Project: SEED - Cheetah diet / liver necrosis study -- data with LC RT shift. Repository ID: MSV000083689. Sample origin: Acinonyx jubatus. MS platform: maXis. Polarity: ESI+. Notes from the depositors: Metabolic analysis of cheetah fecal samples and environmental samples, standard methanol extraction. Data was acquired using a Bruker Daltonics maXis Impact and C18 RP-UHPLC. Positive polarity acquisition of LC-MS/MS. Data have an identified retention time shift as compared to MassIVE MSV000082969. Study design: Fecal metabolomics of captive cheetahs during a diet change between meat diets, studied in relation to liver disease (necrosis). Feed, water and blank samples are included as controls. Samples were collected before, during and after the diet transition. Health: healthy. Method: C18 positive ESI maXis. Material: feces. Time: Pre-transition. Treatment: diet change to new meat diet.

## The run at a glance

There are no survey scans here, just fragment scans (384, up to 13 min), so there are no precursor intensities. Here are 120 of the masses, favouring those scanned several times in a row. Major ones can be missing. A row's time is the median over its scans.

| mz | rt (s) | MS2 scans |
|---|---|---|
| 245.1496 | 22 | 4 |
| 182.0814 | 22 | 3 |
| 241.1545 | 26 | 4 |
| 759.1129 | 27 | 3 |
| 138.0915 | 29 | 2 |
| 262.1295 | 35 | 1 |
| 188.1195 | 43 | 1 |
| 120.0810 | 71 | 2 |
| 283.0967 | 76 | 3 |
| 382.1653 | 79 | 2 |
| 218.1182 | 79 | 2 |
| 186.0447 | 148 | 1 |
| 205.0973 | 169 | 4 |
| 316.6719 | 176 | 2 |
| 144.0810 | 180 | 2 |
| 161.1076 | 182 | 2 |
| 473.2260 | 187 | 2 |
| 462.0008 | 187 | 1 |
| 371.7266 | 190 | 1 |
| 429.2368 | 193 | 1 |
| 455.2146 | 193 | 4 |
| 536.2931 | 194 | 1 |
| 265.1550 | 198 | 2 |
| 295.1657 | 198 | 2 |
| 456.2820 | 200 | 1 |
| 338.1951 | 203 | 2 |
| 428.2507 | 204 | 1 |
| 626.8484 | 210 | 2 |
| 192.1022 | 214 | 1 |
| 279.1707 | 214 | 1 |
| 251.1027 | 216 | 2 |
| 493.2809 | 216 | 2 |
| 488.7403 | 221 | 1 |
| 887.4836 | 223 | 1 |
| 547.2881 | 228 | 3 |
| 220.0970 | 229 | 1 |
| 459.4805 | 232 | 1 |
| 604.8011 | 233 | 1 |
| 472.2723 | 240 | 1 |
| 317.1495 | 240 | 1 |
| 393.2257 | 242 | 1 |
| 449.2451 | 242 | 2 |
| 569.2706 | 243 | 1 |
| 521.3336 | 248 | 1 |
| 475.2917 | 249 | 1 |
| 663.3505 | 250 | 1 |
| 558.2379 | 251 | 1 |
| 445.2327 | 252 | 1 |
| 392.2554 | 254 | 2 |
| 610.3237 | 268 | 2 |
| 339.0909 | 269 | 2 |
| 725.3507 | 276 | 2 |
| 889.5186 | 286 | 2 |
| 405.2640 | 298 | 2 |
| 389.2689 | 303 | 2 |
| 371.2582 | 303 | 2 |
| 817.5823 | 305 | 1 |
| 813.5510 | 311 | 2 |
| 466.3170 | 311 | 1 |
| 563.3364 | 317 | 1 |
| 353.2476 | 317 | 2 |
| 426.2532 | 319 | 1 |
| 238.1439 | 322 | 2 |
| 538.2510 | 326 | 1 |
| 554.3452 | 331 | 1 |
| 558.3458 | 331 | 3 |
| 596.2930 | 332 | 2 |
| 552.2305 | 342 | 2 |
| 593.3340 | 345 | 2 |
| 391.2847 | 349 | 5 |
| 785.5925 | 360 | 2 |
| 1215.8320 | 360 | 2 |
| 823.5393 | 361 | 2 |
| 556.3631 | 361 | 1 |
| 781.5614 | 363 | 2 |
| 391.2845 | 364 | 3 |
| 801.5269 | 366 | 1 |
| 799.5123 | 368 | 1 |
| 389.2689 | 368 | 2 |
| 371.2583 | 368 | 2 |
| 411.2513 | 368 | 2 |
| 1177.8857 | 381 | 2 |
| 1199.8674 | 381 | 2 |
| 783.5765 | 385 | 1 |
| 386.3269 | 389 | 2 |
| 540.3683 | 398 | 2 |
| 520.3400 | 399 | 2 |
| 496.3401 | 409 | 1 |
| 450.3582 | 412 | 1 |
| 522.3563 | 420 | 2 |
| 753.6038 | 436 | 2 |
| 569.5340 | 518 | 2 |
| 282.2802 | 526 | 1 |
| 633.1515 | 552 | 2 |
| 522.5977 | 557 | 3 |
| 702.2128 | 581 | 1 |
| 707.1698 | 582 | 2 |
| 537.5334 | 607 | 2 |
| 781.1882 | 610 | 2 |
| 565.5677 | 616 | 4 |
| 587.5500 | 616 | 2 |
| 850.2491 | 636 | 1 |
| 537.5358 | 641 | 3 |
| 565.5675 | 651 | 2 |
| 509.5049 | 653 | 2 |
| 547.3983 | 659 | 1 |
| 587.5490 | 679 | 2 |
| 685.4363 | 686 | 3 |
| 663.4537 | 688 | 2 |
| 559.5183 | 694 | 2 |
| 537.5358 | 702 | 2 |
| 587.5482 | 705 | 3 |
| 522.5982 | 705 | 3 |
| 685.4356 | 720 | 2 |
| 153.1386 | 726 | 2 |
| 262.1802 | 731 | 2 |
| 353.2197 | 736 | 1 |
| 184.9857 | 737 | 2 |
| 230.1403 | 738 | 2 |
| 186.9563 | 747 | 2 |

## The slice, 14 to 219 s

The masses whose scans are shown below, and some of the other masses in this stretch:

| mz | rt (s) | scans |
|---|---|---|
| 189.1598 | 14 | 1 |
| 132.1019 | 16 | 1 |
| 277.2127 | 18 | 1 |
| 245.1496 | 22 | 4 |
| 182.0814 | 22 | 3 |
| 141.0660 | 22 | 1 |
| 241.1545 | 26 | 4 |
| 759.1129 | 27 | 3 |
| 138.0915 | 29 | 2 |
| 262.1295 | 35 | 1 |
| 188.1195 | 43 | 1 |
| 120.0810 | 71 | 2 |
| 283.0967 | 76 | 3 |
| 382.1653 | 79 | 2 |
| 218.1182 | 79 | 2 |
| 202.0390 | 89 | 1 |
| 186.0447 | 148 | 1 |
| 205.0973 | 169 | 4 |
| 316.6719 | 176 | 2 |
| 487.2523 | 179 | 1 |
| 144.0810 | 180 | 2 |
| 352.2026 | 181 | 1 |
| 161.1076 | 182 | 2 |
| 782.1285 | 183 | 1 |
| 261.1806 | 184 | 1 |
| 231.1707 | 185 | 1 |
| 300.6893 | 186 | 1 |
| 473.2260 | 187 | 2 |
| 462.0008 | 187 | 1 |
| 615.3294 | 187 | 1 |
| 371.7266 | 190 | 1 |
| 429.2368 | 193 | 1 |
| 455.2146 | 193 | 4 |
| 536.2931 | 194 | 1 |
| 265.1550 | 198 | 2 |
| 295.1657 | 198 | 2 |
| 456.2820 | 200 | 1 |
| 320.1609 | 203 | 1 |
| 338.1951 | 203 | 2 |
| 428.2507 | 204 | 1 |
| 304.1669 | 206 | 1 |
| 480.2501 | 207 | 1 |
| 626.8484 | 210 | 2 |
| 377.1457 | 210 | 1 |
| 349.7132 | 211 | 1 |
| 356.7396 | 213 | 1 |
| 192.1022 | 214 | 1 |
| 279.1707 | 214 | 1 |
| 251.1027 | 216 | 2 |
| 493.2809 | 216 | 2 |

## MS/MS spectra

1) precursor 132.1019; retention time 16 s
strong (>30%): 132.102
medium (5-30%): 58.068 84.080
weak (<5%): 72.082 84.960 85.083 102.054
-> C6H14NO2+; most likely C6H13NO2 as [M+H]+. No structure assigned.

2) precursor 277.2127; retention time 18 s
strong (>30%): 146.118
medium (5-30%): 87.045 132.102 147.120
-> Tentative formulas, best first: C13H29N2O4+ 0.54. Assuming C13H29N2O4+: assigned product ions: 146.118 C7H16NO2+, 132.102 C6H14NO2+, 87.045 C4H7O2+.

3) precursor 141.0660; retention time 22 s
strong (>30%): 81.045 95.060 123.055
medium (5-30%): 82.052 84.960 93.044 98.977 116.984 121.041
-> [M+H]+ of C6H8N2O2; best candidate, uncertain: imidazole propionate, O=C(O)CCc1c[nH]cn1. Confidence 0.69. Class: Azoles.
Fragment ions:
  81.045 = C4H5N2+ loss of C2H4O2
  93.044 = C5H5N2+ loss of CH4O2
  95.060 = C5H7N2+ loss of CH2O2
  123.055 = C6H7N2O+ loss of H2O
Chance of each structure for C6H8N2O2 [M+H]+:
  imidazole propionate, O=C(O)CCc1c[nH]cn1 (0.69)
  other (0.31)

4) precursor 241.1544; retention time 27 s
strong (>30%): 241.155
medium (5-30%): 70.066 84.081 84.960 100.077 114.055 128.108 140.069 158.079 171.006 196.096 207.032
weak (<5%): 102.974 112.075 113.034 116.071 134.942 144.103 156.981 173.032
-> Tentative composition C12H21N2O3+. This scan alone may not settle the call. Confidence 0.78.
Fragment ions:
  70.066 = C4H8N+
  84.081 = C5H10N+
  112.075 = C6H10NO+
  113.034 = C4H5N2O2+
  114.055 = C5H8NO2+
  116.071 = C5H10NO2+
  128.108 = C7H14NO+
  144.103 = C7H14NO2+ loss of C5H7NO
  196.096 = C10H14NO3+ loss of C2H7N
  241.155 = C12H21N2O3+ precursor

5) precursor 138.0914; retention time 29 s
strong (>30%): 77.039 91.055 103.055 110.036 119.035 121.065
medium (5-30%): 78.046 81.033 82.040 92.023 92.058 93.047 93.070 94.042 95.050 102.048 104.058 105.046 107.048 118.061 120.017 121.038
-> Ion formula C8H12NO+; adduct and structure open. This scan alone may not settle the call. Confidence 0.98.
Fragment ions:
  77.039 = C6H5+ loss of C2H7NO
  81.033 = C5H5O+ loss of C3H7N
  91.055 = C7H7+ loss of CH5NO
  93.070 = C7H9+ loss of CH3NO
  94.042 = C6H6O+•
  95.050 = C6H7O+ loss of C2H5N
  103.055 = C8H7+ loss of H2O + NH3
  107.048 = C7H7O+ loss of CH5N
  121.065 = C8H9O+ loss of NH3

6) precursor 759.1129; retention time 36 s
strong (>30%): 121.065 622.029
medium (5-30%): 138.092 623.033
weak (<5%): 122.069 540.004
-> Fragments with one fitting formula: 138.092 C8H12NO+, 121.065 C8H9O+.

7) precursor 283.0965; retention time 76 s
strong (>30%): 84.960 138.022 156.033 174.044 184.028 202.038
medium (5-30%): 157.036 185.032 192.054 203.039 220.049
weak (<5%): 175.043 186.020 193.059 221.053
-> Probably not a sample metabolite as such: calcium adduct ion, CaC11H19N2O4+. Confidence 0.78.

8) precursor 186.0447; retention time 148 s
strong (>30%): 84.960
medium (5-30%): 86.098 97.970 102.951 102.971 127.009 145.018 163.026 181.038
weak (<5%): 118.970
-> Probably not a sample metabolite as such: calcium adduct ion, CaC6H12NO3+. Confidence 0.84.

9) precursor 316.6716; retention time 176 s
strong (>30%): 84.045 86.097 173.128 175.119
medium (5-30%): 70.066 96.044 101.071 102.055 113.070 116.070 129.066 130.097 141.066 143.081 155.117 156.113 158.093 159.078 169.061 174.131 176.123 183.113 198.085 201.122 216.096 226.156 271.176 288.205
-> Fragments with one fitting formula: 116.070 C5H10NO2+, 102.055 C4H8NO2+, 101.071 C4H9N2O+, 96.044 C5H6NO+, 86.097 C5H12N+, 84.045 C4H6NO+. Possible markers: 86.097 (leucine or isoleucine immonium), 84.045 (glutamate or glutamine fragment).

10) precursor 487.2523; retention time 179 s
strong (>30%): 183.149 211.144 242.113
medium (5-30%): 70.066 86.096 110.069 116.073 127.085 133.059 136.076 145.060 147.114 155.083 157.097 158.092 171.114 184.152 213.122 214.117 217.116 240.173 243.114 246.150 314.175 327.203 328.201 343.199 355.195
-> Tentative composition C20H35N6O8+. The call may need more than this one scan. Confidence 0.58.
Fragment ions:
  70.066 = C4H8N+
  86.096 = C5H12N+
  136.076 = C8H10NO+
  155.083 = C7H11N2O2+
  157.097 = C7H13N2O2+
  158.092 = C6H12N3O2+
  171.114 = C8H15N2O2+
  183.149 = C10H19N2O+
  211.144 = C11H19N2O2+
  242.113 = C10H16N3O4+
  246.150 = C15H20NO2+
  327.203 = C15H27N4O4+
  355.195 = C11H27N6O7+
Chance of each structure for C20H34N6O8 [M+H]+:
  CC(NC(=O)C(N)CC(=O)O)C(=O)NCC(=O)N1CCCC1C(=O)NC(CCCCN)C(=O)O (in silico) (0.12)
  other (0.88)

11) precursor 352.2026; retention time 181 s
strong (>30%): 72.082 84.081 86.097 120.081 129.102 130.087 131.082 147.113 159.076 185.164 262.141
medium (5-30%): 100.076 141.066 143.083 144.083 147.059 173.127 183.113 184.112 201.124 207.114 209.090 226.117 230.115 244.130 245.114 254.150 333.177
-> Fragments with one fitting formula: 159.076 C6H11N2O3+, 147.113 C6H15N2O2+, 141.066 C6H9N2O2+, 131.082 C5H11N2O2+, 130.087 C6H12NO2+, 120.081 C8H10N+, 100.076 C5H10NO+, 86.097 C5H12N+, 84.081 C5H10N+. Possible markers: 120.081 (phenylalanine immonium), 86.097 (leucine or isoleucine immonium), 84.081 (lysine or pipecolate immonium).

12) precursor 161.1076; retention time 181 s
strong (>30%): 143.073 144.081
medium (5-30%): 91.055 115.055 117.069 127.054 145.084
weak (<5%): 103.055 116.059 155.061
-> [M+H]+ of C10H12N2, probably Tryptamine, NCCc1c[nH]c2ccccc12. Confidence 0.83. Class: Indoles and derivatives.
Fragment ions:
  91.055 = C7H7+ loss of C3H6N2
  103.055 = C8H7+ loss of C2H6N2
  115.055 = C9H7+ loss of CH6N2
  143.073 = C10H9N+•
  144.081 = C10H10N+ loss of NH3
Chance of each structure for C10H12N2 [M+H]+:
  Tryptamine, NCCc1c[nH]c2ccccc12 (0.83)
  other (0.17)

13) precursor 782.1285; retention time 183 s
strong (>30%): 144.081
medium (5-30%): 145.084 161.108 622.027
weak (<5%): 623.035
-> Fragments with one fitting formula: 161.108 C10H13N2+, 144.081 C10H10N+.

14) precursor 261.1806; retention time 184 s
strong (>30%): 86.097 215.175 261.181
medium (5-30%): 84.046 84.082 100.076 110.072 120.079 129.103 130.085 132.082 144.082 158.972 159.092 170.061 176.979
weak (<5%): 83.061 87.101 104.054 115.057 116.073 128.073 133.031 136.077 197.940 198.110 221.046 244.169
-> Tentative composition C12H25N2O4+. This scan alone may not settle the call. Confidence 0.69.
Fragment ions:
  83.061 = C4H7N2+
  86.097 = C5H12N+
  100.076 = C5H10NO+
  129.103 = C6H13N2O+
  132.082 = C9H10N+
  136.077 = C8H10NO+
  159.092 = C10H11N2+
  215.175 = C11H23N2O2+ loss of CH2O2
  261.181 = C12H25N2O4+ precursor

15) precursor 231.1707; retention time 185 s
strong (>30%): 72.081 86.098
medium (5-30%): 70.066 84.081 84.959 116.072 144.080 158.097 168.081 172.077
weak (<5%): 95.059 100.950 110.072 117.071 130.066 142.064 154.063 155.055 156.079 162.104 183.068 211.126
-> C11H23N2O3+; most likely C11H22N2O3 as [M+H]+. No structure assigned. Confidence 0.80. Class: Carboxylic acids and derivatives. This scan alone may not settle the call.
Fragment ions:
  70.066 = C4H8N+
  72.081 = C4H10N+
  84.081 = C5H10N+
  116.072 = C5H10NO2+

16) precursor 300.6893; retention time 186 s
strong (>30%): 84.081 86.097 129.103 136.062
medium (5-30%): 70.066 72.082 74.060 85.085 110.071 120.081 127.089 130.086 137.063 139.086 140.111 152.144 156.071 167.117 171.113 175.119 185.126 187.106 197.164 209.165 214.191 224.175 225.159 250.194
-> Fragments with one fitting formula: 86.097 C5H12N+, 84.081 C5H10N+, 74.060 C3H8NO+. Possible markers: 86.097 (leucine or isoleucine immonium), 84.081 (lysine or pipecolate immonium).

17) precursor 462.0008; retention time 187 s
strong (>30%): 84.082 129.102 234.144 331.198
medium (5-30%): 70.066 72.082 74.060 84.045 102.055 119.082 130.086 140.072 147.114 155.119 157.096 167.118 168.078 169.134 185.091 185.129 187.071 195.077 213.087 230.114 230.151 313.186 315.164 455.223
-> Fragments with one fitting formula: 169.134 C9H17N2O+, 167.118 C9H15N2O+, 155.119 C8H15N2O+, 129.102 C6H13N2O+, 119.082 C4H11N2O2+, 102.055 C4H8NO2+, 84.045 C4H6NO+, 74.060 C3H8NO+. Possible markers: 84.045 (glutamate or glutamine fragment).

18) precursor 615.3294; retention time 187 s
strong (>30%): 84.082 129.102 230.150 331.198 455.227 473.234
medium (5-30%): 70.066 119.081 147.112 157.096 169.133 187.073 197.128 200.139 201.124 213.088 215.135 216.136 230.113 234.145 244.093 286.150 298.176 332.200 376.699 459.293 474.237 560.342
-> Fragments with one fitting formula: 147.112 C6H15N2O2+, 129.102 C6H13N2O+, 119.081 C4H11N2O2+.

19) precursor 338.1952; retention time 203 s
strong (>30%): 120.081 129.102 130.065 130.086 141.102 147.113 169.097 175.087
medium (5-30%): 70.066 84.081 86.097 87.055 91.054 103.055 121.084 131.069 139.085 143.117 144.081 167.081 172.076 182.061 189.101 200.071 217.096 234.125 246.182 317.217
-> Fragments with one fitting formula: 147.113 C6H15N2O2+, 144.081 C10H10N+, 141.102 C7H13N2O+, 130.065 C9H8N+, 120.081 C8H10N+, 103.055 C8H7+, 91.054 C7H7+, 87.055 C3H7N2O+, 86.097 C5H12N+, 84.081 C5H10N+. Possible markers: 130.065 (indole methylene), 120.081 (phenylalanine immonium), 91.054 (benzyl or tropylium).

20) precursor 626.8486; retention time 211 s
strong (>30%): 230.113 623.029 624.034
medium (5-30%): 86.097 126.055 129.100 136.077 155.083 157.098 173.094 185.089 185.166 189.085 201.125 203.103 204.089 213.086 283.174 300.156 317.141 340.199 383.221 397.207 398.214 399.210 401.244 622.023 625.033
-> Fragments with one fitting formula: 157.098 C7H13N2O2+, 126.055 C6H8NO2+.

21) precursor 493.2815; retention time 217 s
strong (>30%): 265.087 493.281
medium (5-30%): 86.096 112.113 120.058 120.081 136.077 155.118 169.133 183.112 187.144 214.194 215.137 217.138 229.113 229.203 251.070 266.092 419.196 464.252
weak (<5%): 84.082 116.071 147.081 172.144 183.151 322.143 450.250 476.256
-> Tentatively O=C1C2c3cc(ccc3OC2c2ccc(O)cc2)C2CC(O)=NCCCN1CCCCNCCCN2 or a related isomer (C28H36N4O4, [M+H]+). This scan alone may not settle the call. Confidence 0.51.
Fragment ions:
  86.096 = C5H12N+
  116.071 = C5H10NO2+
  120.081 = C8H10N+
  147.081 = C10H11O+
  155.118 = C8H15N2O+
  172.144 = C8H18N3O+
  187.144 = C9H19N2O2+
  229.203 = C11H25N4O+
  251.070 = C16H11O3+
  265.087 = C17H13O3+
  322.143 = C20H20NO3+
  419.196 = C25H27N2O4+ loss of C3H10N2
  476.256 = C28H34N3O4+ loss of NH3
  493.281 = C28H37N4O4+ precursor
Chance of each structure for C28H36N4O4 [M+H]+:
  O=C1C2c3cc(ccc3OC2c2ccc(O)cc2)C2CC(O)=NCCCN1CCCCNCCCN2 (0.31)
  O=C1CC2NCCCNCCCCN(CCCN1)C(=O)C=Cc1ccc(O)c(c1)Oc1ccc2cc1 (0.11)
  O=C1CC2NCCCNCCCCN(CCCN1)C(=O)C1c3c(cccc32)OC1c1ccc(O)cc1 (0.10)
  O=C1CC2NCCCCNCCCN(CCCN1)C(=O)C1c3cc2ccc3OC1c1ccc(O)cc1 (0.05)
  other (0.43)

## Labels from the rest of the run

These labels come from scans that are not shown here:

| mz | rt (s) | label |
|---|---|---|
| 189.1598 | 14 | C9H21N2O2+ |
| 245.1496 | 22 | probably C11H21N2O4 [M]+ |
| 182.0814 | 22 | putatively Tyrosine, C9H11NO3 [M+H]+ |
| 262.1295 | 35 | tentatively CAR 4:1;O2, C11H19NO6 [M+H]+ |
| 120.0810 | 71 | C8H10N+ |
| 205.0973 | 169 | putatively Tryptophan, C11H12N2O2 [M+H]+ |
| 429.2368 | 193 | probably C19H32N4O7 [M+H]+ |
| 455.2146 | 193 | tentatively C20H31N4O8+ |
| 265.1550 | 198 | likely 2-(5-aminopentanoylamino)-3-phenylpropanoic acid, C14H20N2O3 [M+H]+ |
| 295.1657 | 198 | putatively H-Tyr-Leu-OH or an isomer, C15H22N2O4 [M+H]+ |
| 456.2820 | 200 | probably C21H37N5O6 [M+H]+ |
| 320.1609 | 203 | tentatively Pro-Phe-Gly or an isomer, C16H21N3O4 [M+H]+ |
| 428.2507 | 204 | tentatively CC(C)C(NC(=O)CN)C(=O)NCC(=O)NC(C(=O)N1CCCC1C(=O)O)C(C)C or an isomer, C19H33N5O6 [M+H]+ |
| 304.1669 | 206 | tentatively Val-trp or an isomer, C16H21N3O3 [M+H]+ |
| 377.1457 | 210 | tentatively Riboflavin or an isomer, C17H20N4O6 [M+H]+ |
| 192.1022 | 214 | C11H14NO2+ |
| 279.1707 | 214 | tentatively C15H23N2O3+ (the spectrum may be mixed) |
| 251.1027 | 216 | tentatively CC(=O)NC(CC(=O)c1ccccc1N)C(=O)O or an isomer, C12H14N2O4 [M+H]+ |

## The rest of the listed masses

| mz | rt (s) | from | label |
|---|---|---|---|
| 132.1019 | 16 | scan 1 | probably C6H13NO2 [M+H]+ |
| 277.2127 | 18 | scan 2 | no label |
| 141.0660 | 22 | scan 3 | tentatively imidazole propionate, C6H8N2O2 [M+H]+ |
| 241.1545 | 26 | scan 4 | tentatively C12H21N2O3+ |
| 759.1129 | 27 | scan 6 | no label |
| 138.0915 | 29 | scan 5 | probably C8H12NO+ |
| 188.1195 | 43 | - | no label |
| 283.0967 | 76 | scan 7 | probably a calcium adduct ion |
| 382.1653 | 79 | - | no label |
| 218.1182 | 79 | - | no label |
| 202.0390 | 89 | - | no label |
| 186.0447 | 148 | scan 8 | probably a calcium adduct ion |
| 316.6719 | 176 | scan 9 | no label |
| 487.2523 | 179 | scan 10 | tentatively C20H35N6O8+ |
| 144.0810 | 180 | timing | probably [M+H-NH3]+ of the molecule that gives 161.1076 (likely Tryptamine) |
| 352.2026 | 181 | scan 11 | no label |
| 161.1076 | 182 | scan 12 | likely Tryptamine, C10H12N2 [M+H]+ |
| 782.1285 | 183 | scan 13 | no label |
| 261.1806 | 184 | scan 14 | tentatively C12H25N2O4+ |
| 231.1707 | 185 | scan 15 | probably C11H22N2O3 [M+H]+ |
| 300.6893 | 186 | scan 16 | no label |
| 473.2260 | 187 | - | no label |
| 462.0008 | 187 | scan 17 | no label |
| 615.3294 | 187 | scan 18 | no label |
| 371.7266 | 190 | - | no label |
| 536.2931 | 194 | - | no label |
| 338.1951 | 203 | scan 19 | no label |
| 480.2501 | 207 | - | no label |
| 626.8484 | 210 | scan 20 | no label |
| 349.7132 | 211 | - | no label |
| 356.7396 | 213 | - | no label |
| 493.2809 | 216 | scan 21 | tentatively O=C1C2c3cc(ccc3OC2c2ccc(O)cc2)C2CC(O)=NCCCN1CCCCNCCCN2 or an isomer, C28H36N4O4 [M+H]+ |

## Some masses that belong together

- At 182 s, 2 masses probably come from one molecule, likely Tryptamine (C10H12N2): 161.1076 [M+H]+ and 144.0810 [M+H-NH3]+.